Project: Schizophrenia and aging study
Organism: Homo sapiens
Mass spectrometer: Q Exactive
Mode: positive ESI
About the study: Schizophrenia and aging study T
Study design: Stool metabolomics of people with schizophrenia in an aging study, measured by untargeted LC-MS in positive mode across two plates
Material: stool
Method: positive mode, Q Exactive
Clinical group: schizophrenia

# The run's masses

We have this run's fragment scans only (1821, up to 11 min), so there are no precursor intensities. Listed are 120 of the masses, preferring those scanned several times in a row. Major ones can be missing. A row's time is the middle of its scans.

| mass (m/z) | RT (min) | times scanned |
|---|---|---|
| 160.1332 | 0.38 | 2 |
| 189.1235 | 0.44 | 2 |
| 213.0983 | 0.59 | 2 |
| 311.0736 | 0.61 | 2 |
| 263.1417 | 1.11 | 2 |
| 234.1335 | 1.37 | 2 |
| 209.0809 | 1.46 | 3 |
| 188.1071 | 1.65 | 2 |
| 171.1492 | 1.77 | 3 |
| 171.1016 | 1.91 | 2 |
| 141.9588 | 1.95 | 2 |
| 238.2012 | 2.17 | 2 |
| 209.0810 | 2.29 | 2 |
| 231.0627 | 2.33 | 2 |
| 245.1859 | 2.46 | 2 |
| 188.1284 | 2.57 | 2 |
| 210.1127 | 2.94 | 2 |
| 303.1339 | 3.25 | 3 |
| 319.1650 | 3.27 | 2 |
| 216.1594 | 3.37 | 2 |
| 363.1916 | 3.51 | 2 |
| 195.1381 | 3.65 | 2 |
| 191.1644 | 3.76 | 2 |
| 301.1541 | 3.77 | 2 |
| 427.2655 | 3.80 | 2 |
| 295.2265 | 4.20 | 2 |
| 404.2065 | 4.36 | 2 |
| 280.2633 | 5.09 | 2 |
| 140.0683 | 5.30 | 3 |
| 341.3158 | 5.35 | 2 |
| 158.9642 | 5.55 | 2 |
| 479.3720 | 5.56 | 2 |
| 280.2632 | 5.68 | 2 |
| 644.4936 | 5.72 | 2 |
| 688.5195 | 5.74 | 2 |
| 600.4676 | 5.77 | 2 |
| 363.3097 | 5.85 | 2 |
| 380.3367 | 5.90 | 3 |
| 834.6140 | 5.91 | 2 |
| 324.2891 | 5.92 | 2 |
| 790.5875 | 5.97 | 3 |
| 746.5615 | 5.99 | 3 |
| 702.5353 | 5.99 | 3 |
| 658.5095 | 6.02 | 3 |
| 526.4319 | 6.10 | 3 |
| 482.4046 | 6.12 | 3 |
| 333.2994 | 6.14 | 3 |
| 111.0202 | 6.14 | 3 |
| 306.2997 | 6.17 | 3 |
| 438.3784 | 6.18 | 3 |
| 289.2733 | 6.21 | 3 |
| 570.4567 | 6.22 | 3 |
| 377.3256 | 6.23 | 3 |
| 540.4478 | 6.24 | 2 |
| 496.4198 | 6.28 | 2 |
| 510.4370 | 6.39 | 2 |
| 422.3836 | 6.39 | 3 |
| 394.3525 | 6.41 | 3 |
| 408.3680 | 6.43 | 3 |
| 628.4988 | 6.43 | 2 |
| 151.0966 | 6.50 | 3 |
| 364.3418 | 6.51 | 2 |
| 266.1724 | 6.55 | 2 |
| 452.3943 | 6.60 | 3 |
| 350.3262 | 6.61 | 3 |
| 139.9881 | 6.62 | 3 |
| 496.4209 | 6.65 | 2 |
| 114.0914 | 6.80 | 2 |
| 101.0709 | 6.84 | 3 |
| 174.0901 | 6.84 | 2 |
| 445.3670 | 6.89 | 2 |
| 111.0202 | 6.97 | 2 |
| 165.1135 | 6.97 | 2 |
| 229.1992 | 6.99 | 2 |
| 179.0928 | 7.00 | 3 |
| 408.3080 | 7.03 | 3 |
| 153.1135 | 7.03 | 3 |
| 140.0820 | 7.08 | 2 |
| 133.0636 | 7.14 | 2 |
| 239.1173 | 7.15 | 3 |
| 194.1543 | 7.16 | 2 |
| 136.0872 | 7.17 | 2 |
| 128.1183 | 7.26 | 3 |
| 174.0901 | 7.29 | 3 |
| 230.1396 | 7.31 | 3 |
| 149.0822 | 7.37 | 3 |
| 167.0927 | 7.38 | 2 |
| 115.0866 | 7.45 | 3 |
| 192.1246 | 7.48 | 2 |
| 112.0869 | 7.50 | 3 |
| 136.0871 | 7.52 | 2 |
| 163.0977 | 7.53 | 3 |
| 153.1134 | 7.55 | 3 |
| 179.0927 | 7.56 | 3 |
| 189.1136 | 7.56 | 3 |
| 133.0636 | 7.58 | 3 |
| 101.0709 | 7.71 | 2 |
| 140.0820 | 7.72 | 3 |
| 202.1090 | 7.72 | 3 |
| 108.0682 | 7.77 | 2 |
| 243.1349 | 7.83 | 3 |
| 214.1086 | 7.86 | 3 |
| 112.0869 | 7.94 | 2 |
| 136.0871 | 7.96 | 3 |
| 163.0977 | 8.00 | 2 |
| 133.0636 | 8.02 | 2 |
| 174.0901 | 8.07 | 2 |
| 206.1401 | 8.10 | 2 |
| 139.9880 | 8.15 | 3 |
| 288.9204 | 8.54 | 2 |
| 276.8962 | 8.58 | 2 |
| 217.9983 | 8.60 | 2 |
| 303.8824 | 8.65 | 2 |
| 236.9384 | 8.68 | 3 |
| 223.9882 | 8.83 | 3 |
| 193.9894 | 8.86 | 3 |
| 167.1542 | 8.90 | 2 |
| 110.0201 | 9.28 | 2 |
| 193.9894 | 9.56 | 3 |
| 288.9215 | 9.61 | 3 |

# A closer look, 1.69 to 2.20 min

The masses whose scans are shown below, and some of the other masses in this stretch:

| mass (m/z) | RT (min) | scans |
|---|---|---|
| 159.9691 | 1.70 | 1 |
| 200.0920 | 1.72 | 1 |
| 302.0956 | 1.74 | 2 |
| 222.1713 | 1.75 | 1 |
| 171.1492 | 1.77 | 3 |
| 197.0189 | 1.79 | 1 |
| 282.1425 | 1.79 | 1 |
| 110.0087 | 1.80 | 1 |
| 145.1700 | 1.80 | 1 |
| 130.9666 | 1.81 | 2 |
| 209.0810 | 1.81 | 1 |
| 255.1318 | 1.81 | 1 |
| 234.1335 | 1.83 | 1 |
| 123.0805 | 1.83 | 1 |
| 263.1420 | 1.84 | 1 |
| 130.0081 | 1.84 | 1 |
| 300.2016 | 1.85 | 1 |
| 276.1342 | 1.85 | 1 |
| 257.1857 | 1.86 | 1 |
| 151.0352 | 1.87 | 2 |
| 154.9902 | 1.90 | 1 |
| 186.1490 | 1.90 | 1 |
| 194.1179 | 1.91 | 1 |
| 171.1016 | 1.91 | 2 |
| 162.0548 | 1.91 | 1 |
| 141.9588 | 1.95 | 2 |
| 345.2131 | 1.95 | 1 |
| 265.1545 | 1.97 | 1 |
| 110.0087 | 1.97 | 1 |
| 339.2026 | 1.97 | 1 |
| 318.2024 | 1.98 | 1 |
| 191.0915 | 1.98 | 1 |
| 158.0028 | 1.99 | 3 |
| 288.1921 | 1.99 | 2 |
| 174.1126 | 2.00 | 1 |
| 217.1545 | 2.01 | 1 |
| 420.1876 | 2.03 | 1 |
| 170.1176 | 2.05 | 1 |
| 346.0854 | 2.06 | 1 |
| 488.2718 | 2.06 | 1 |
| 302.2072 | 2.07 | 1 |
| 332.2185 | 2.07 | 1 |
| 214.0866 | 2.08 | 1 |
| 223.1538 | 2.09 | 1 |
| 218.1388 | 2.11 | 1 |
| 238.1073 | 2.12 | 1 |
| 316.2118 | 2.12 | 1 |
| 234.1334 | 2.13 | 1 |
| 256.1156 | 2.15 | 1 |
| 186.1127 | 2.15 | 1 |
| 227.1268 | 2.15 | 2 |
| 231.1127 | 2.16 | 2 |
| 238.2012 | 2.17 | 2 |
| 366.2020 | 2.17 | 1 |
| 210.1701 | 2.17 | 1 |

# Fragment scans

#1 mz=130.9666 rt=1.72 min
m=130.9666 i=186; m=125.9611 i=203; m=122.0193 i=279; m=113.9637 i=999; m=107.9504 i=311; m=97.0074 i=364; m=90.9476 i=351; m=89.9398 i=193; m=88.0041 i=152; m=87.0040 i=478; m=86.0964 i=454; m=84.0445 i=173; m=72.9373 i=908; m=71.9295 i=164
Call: Reads as iron adduct ion (FeC2H5NO2+).

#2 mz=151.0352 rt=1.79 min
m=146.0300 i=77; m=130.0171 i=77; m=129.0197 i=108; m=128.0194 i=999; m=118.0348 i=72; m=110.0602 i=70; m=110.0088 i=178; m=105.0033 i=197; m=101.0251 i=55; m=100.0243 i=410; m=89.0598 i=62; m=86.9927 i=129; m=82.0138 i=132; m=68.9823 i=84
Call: Reads as magnesium adduct ion (MgC5H7N2O2+).

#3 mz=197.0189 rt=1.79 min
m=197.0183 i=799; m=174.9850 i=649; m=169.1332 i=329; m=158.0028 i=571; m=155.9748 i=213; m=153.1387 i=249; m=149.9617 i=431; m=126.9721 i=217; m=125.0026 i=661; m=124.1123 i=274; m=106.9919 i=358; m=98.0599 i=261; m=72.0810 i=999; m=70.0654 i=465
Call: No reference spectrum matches. Formula: undetermined.

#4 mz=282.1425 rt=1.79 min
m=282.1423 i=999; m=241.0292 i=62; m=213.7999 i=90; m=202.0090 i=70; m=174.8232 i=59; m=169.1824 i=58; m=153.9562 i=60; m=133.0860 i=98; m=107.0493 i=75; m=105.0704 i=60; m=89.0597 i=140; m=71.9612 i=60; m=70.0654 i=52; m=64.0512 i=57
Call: Ion formula probably C11H21N3NaO4+. This ion alone may not settle the call.

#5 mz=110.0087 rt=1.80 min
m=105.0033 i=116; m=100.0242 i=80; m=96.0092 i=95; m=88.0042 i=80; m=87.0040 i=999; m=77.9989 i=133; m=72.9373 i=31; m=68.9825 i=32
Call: Reads as magnesium adduct ion (MgC3H4NO2+).

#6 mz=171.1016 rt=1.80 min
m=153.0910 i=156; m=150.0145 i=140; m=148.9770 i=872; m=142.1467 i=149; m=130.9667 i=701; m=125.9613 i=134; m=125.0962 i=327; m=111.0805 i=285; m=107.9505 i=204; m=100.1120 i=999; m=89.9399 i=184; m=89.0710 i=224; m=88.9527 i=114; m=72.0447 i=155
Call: Ion C9H15O3+, likely [M+H]+ of C9H14O3; structure open. Much of the strong signal is not assigned to this ion.

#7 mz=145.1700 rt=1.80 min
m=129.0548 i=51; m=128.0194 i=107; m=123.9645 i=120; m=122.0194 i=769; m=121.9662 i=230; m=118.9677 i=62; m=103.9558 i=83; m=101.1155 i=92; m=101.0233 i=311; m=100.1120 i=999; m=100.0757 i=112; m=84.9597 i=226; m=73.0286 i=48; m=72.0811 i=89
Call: Ion C8H21N2+, likely [M+H]+ of C8H20N2; structure open. Much of the strong signal is not assigned to this ion.

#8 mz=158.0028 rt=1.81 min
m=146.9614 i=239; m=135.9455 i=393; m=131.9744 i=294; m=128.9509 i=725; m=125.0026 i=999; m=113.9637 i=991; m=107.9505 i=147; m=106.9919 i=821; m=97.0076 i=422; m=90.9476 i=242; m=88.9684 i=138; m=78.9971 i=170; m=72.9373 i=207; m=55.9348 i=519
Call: Reads as iron adduct ion (FeC5H10O2+). This scan alone may not settle the call.

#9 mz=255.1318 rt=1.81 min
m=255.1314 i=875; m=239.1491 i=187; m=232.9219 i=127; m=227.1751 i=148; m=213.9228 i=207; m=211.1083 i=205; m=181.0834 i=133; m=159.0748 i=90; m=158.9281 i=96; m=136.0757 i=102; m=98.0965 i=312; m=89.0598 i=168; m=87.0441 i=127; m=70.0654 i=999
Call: Ion formula probably C10H20N2NaO4+. This ion alone may not settle the call.
Peak formulas, by exact mass:
255.1314 precursor
181.0834 C8H14NaO3+ loss of C2H6N2O
159.0748 C4H12N2NaO3+ loss of C6H8O
136.0757 C8H10NO+
98.0965 C6H12N+
89.0598 C4H9O2+
87.0441 C4H7O2+
70.0654 C4H8N+

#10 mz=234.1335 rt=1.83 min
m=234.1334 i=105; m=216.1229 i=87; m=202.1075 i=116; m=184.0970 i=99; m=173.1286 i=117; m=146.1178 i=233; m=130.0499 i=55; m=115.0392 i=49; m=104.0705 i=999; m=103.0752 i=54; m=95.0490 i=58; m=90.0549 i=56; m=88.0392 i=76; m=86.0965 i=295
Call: [M+H]+ of C10H19NO5; best candidate, uncertain: Methyl pantothenate, COC(=O)CCNC(=O)C(O)C(C)(C)CO.
Candidates for C10H19NO5 [M+H]+, with the chance of each:
Methyl pantothenate, COC(=O)CCNC(=O)C(O)C(C)(C)CO: 0.60
something else: 0.40
Peak formulas, by exact mass:
234.1334 precursor
216.1229 C10H18NO4+ loss of H2O
202.1075 C9H16NO4+ loss of CH4O
184.0970 C9H14NO3+
146.1178 C7H16NO2+ loss of C3H4O3
130.0499 C5H8NO3+
115.0392 C5H7O3+
104.0705 C4H10NO2+
103.0752 C5H11O2+
95.0490 C6H7O+
90.0549 C3H8NO2+
88.0392 C3H6NO2+
86.0965 C5H12N+

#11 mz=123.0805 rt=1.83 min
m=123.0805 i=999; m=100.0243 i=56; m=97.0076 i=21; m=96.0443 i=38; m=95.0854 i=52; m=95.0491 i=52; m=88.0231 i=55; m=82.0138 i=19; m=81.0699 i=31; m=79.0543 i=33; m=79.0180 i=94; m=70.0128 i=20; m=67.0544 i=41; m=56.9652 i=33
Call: Ion C8H11O+, likely [M+H]+ of C8H10O; structure open.

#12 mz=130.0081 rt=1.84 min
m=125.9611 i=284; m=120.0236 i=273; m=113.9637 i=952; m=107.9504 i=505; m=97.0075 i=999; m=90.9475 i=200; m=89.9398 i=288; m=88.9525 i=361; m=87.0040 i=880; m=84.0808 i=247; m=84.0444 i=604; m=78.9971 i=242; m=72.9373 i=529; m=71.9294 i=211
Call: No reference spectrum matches. Formula: undetermined.

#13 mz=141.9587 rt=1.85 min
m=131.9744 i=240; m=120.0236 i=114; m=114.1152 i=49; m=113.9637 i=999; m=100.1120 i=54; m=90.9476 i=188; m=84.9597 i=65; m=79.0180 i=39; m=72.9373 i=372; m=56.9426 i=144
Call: Reads as inorganic or metal-containing ion.

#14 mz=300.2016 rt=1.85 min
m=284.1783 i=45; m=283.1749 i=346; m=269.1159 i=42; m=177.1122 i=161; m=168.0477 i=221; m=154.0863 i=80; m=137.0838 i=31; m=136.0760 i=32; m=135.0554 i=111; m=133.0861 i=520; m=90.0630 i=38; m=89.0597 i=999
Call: Likely Hexaethylene glycol, OCCOCCOCCOCCOCCOCCO (C12H26O7, [M+NH4]+). Class: Organooxygen compounds.
Candidates for C12H26O7 [M+NH4]+, with the chance of each:
Hexaethylene glycol, OCCOCCOCCOCCOCCOCCO: 0.81
something else: 0.19
Peak formulas, by exact mass:
283.1749 C12H27O7+ loss of NH3
154.0863 C8H12NO2+
133.0861 C6H13O3+ (piece *CCOCCOCCO)
89.0597 C4H9O2+ (piece *CCOCCO)

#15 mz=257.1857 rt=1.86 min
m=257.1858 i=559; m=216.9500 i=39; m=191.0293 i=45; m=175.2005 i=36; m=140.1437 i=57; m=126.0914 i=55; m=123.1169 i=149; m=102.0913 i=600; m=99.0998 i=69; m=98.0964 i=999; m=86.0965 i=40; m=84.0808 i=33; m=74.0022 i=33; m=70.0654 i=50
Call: Ion C13H25N2O3+, likely [M+H]+ of C13H24N2O3; structure open. Class: Carboxylic acids and derivatives.
Candidates for C13H24N2O3 [M+H]+, with the chance of each:
3-methyl-2-(3-piperidin-1-ylpropanoylamino)butanoic acid, CC(C)C(NC(=O)CCN1CCCCC1)C(=O)O: 0.11
4-methyl-2-[(2-piperidin-1-ylacetyl)amino]pentanoic acid, CC(C)CC(NC(=O)CN1CCCCC1)C(=O)O: 0.08
3-methyl-2-[(2-piperidin-1-ylacetyl)amino]pentanoic acid, CCC(C)C(NC(=O)CN1CCCCC1)C(=O)O: 0.06
CCC(C)C(NC(=O)C1CCCCN1C)C(=O)O: 0.03
something else: 0.72
Peak formulas, by exact mass:
257.1858 precursor
140.1437 C9H18N+
126.0914 C7H12NO+
123.1169 C9H15+
102.0913 C5H12NO+
98.0964 C6H12N+
86.0965 C5H12N+
70.0654 C4H8N+

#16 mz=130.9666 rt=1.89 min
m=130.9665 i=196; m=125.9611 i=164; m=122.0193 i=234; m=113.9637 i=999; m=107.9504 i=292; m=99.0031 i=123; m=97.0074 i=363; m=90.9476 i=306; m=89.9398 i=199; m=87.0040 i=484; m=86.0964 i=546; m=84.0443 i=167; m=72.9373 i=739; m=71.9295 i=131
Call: Reads as iron adduct ion (FeC2H5NO2+).

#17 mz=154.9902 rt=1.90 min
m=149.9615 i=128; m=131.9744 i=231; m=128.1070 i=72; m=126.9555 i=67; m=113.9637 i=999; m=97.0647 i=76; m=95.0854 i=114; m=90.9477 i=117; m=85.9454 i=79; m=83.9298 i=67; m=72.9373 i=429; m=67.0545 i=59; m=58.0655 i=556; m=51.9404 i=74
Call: Reads as inorganic or metal-containing ion.

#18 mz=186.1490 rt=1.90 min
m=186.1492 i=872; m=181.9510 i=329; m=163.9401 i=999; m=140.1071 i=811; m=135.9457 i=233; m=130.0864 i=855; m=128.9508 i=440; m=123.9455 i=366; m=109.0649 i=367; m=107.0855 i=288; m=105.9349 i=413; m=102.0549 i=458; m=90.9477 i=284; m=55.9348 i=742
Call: Ion formula probably C10H20NO2+. Much of the strong signal is not assigned to this ion.

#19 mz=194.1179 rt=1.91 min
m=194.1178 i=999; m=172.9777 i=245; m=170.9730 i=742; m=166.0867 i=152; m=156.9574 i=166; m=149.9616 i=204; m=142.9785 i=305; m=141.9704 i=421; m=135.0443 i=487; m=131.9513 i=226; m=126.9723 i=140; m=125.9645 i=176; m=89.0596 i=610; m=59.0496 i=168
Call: Ion formula probably C11H16NO2+. This scan alone may not settle the call.

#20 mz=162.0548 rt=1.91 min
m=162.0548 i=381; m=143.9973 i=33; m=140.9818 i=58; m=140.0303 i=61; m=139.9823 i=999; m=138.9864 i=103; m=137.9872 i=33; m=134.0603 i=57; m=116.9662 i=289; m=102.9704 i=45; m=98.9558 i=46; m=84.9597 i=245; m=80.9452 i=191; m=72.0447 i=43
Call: Reads as magnesium adduct ion (MgC3H12N3OS+).

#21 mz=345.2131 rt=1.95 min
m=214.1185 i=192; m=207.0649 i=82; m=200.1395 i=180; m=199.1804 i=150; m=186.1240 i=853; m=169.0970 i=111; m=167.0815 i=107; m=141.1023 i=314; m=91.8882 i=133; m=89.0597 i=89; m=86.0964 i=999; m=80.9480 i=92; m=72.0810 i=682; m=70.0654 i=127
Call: Ion C15H29N4O5+, likely [M+H]+ of C15H28N4O5; structure open.
Peak formulas, by exact mass:
214.1185 C9H16N3O3+
200.1395 C9H18N3O2+
199.1804 C11H23N2O+
186.1240 C8H16N3O2+
169.0970 C8H13N2O2+
167.0815 C8H11N2O2+
141.1023 C7H13N2O+
89.0597 C4H9O2+
86.0964 C5H12N+
72.0810 C4H10N+
70.0654 C4H8N+

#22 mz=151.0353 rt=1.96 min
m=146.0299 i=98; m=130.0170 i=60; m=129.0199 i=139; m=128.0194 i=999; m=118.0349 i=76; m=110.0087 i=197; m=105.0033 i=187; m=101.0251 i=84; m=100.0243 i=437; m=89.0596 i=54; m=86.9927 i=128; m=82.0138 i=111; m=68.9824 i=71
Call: Reads as magnesium adduct ion (MgC5H7N2O2+).

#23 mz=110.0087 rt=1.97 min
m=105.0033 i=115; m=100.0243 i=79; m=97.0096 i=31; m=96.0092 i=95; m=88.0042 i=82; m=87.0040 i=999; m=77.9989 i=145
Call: Reads as magnesium adduct ion (MgC3H4NO2+).

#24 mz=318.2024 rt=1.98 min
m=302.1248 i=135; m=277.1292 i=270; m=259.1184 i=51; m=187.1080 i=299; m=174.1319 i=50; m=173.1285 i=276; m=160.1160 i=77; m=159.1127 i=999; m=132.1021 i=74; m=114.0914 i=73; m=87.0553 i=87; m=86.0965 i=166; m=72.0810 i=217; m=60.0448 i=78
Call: Ion C14H28N3O5+, likely [M+H]+ of C14H27N3O5; structure open. Class: Carboxylic acids and derivatives.
Candidates for C14H27N3O5 [M+H]+, with the chance of each:
Ser-Val-Ile, CCC(C)C(NC(=O)C(NC(=O)C(N)CO)C(C)C)C(=O)O: 0.20
Ser-Val-Leu, CC(C)CC(NC(=O)C(NC(=O)C(N)CO)C(C)C)C(=O)O: 0.15
Ser-Leu-Val, CC(C)CC(NC(=O)C(N)CO)C(=O)NC(C(=O)O)C(C)C: 0.07
something else: 0.58
Peak formulas, by exact mass:
187.1080 C8H15N2O3+
173.1285 C8H17N2O2+
159.1127 C7H15N2O2+
132.1021 C6H14NO2+
114.0914 C6H12NO+
87.0553 C3H7N2O+
86.0965 C5H12N+
72.0810 C4H10N+
60.0448 C2H6NO+

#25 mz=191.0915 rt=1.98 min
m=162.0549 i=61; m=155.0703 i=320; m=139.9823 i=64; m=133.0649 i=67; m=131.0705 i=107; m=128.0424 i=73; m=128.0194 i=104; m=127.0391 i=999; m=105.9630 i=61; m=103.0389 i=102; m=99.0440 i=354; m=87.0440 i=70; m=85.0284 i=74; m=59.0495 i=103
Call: [M+H]+ of C8H14O5; best candidate, uncertain: 5-ethoxy-3-hydroxy-3-methyl-5-oxopentanoic acid, CCOC(=O)CC(C)(O)CC(=O)O.
Candidates for C8H14O5 [M+H]+, with the chance of each:
5-ethoxy-3-hydroxy-3-methyl-5-oxopentanoic acid, CCOC(=O)CC(C)(O)CC(=O)O: 0.54
ethyl 4,4,5-trihydroxy-2-methylidenepentanoate, C=C(CC(O)(O)CO)C(=O)OCC: 0.04
something else: 0.42
Peak formulas, by exact mass:
155.0703 C8H11O3+ loss of 2 H2O
131.0705 C6H11O3+ loss of C2H4O2
127.0391 C6H7O3+
103.0389 C4H7O3+ loss of C4H8O2
99.0440 C5H7O2+ loss of C3H8O3
87.0440 C4H7O2+
85.0284 C4H5O2+
59.0495 C3H7O+

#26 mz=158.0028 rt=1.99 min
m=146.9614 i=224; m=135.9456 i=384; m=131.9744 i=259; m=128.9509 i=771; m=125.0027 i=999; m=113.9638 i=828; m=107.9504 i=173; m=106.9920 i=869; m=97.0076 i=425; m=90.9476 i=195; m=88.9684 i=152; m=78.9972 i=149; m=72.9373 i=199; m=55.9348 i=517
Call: Reads as iron adduct ion (FeC5H10O2+). This scan alone may not settle the call.

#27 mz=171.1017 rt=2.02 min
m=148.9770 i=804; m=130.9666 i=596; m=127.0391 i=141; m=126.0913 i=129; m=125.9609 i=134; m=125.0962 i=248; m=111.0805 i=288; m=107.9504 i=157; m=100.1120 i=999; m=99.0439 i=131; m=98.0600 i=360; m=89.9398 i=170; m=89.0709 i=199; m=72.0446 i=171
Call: Composition C9H15O3+; not identified further. This scan alone may not settle the call. Much of the strong signal is not assigned to this ion.

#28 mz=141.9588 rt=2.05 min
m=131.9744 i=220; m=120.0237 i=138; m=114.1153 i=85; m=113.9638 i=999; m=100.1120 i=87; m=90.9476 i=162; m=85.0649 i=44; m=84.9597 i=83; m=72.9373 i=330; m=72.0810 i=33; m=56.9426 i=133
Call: Reads as inorganic or metal-containing ion.

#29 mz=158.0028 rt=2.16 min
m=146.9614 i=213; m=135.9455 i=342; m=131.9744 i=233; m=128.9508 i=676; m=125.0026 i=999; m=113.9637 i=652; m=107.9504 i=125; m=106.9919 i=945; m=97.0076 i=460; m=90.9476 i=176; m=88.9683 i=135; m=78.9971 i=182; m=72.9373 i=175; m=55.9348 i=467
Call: Reads as iron adduct ion (FeC5H10O2+). This scan alone may not settle the call.

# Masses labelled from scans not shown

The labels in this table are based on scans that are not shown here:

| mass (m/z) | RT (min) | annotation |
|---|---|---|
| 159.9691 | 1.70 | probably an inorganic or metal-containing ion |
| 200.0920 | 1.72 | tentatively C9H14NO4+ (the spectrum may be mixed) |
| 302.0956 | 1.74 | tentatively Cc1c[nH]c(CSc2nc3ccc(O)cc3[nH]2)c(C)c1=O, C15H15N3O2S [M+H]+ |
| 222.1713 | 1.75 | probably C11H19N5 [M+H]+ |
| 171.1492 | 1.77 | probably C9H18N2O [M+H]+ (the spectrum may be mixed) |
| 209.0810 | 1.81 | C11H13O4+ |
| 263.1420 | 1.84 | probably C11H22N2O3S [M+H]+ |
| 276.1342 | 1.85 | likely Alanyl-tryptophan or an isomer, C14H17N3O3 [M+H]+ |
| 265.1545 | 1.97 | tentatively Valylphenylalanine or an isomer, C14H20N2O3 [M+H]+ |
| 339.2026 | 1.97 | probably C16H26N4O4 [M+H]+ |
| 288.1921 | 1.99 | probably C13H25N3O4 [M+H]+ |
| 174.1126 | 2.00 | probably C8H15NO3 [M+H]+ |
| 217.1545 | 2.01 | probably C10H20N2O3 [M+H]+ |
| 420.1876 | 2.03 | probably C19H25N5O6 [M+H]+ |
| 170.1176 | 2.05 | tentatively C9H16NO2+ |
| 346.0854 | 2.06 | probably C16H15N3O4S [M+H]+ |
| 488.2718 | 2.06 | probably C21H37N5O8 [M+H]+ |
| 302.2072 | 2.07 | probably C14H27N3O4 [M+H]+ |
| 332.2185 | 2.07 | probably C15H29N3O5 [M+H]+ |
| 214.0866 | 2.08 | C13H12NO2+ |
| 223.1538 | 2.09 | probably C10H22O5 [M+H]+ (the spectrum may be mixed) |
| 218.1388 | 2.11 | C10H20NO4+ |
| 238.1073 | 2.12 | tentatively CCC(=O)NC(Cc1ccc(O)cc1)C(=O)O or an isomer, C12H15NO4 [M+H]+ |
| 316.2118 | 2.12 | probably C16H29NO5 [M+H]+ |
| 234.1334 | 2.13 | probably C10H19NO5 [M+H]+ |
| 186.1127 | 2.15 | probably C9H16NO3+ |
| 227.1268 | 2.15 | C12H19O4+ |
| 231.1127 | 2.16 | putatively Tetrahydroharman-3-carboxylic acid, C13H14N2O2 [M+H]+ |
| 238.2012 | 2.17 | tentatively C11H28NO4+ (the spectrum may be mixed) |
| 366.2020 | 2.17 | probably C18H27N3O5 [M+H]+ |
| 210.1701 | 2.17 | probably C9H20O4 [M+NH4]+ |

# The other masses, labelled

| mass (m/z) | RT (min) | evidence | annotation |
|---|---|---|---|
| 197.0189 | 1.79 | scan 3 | not assigned |
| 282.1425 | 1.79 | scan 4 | tentatively C11H21N3NaO4+ |
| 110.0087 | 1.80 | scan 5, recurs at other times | probably a magnesium adduct ion (perhaps background, or a peak's tail) |
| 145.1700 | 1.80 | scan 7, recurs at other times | probably C8H20N2 [M+H]+ (the spectrum may be mixed) (perhaps background, or a peak's tail) |
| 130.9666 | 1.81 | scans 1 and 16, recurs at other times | probably an iron adduct ion (perhaps background, or a peak's tail) |
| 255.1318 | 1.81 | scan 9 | tentatively C10H20N2NaO4+ |
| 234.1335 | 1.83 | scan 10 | tentatively Methyl pantothenate, C10H19NO5 [M+H]+ |
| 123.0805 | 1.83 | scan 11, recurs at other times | probably C8H10O [M+H]+ (perhaps background, or a peak's tail) |
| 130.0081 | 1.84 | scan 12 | not assigned |
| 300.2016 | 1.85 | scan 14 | likely Hexaethylene glycol, C12H26O7 [M+NH4]+, usually a lab contaminant |
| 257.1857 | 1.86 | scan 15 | probably C13H24N2O3 [M+H]+ |
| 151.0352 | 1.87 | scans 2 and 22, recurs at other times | probably a magnesium adduct ion (perhaps background, or a peak's tail) |
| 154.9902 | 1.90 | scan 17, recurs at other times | probably an inorganic or metal-containing ion (perhaps background, or a peak's tail) |
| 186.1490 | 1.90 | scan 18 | tentatively C10H20NO2+ (the spectrum may be mixed) |
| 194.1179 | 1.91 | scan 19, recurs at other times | tentatively C11H16NO2+ (perhaps background, or a peak's tail) |
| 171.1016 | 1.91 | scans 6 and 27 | probably C9H14O3 [M+H]+ (the spectrum may be mixed) |
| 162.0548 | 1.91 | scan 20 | probably a magnesium adduct ion |
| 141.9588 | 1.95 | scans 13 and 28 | probably an inorganic or metal-containing ion |
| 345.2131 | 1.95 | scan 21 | probably C15H28N4O5 [M+H]+ |
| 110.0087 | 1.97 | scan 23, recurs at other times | probably a magnesium adduct ion (perhaps background, or a peak's tail) |
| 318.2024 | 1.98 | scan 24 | probably C14H27N3O5 [M+H]+ |
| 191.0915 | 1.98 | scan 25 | tentatively 5-ethoxy-3-hydroxy-3-methyl-5-oxopentanoic acid, C8H14O5 [M+H]+ |
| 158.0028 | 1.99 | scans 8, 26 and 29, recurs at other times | probably an iron adduct ion (perhaps background, or a peak's tail) |
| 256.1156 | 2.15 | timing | probably [M+Na]+ of the molecule that gives 234.1334 (C10H19NO5) |

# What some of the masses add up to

- At 2.13 min, 2 masses probably come from one molecule, C10H19NO5: 234.1334 [M+H]+ and 256.1156 [M+Na]+.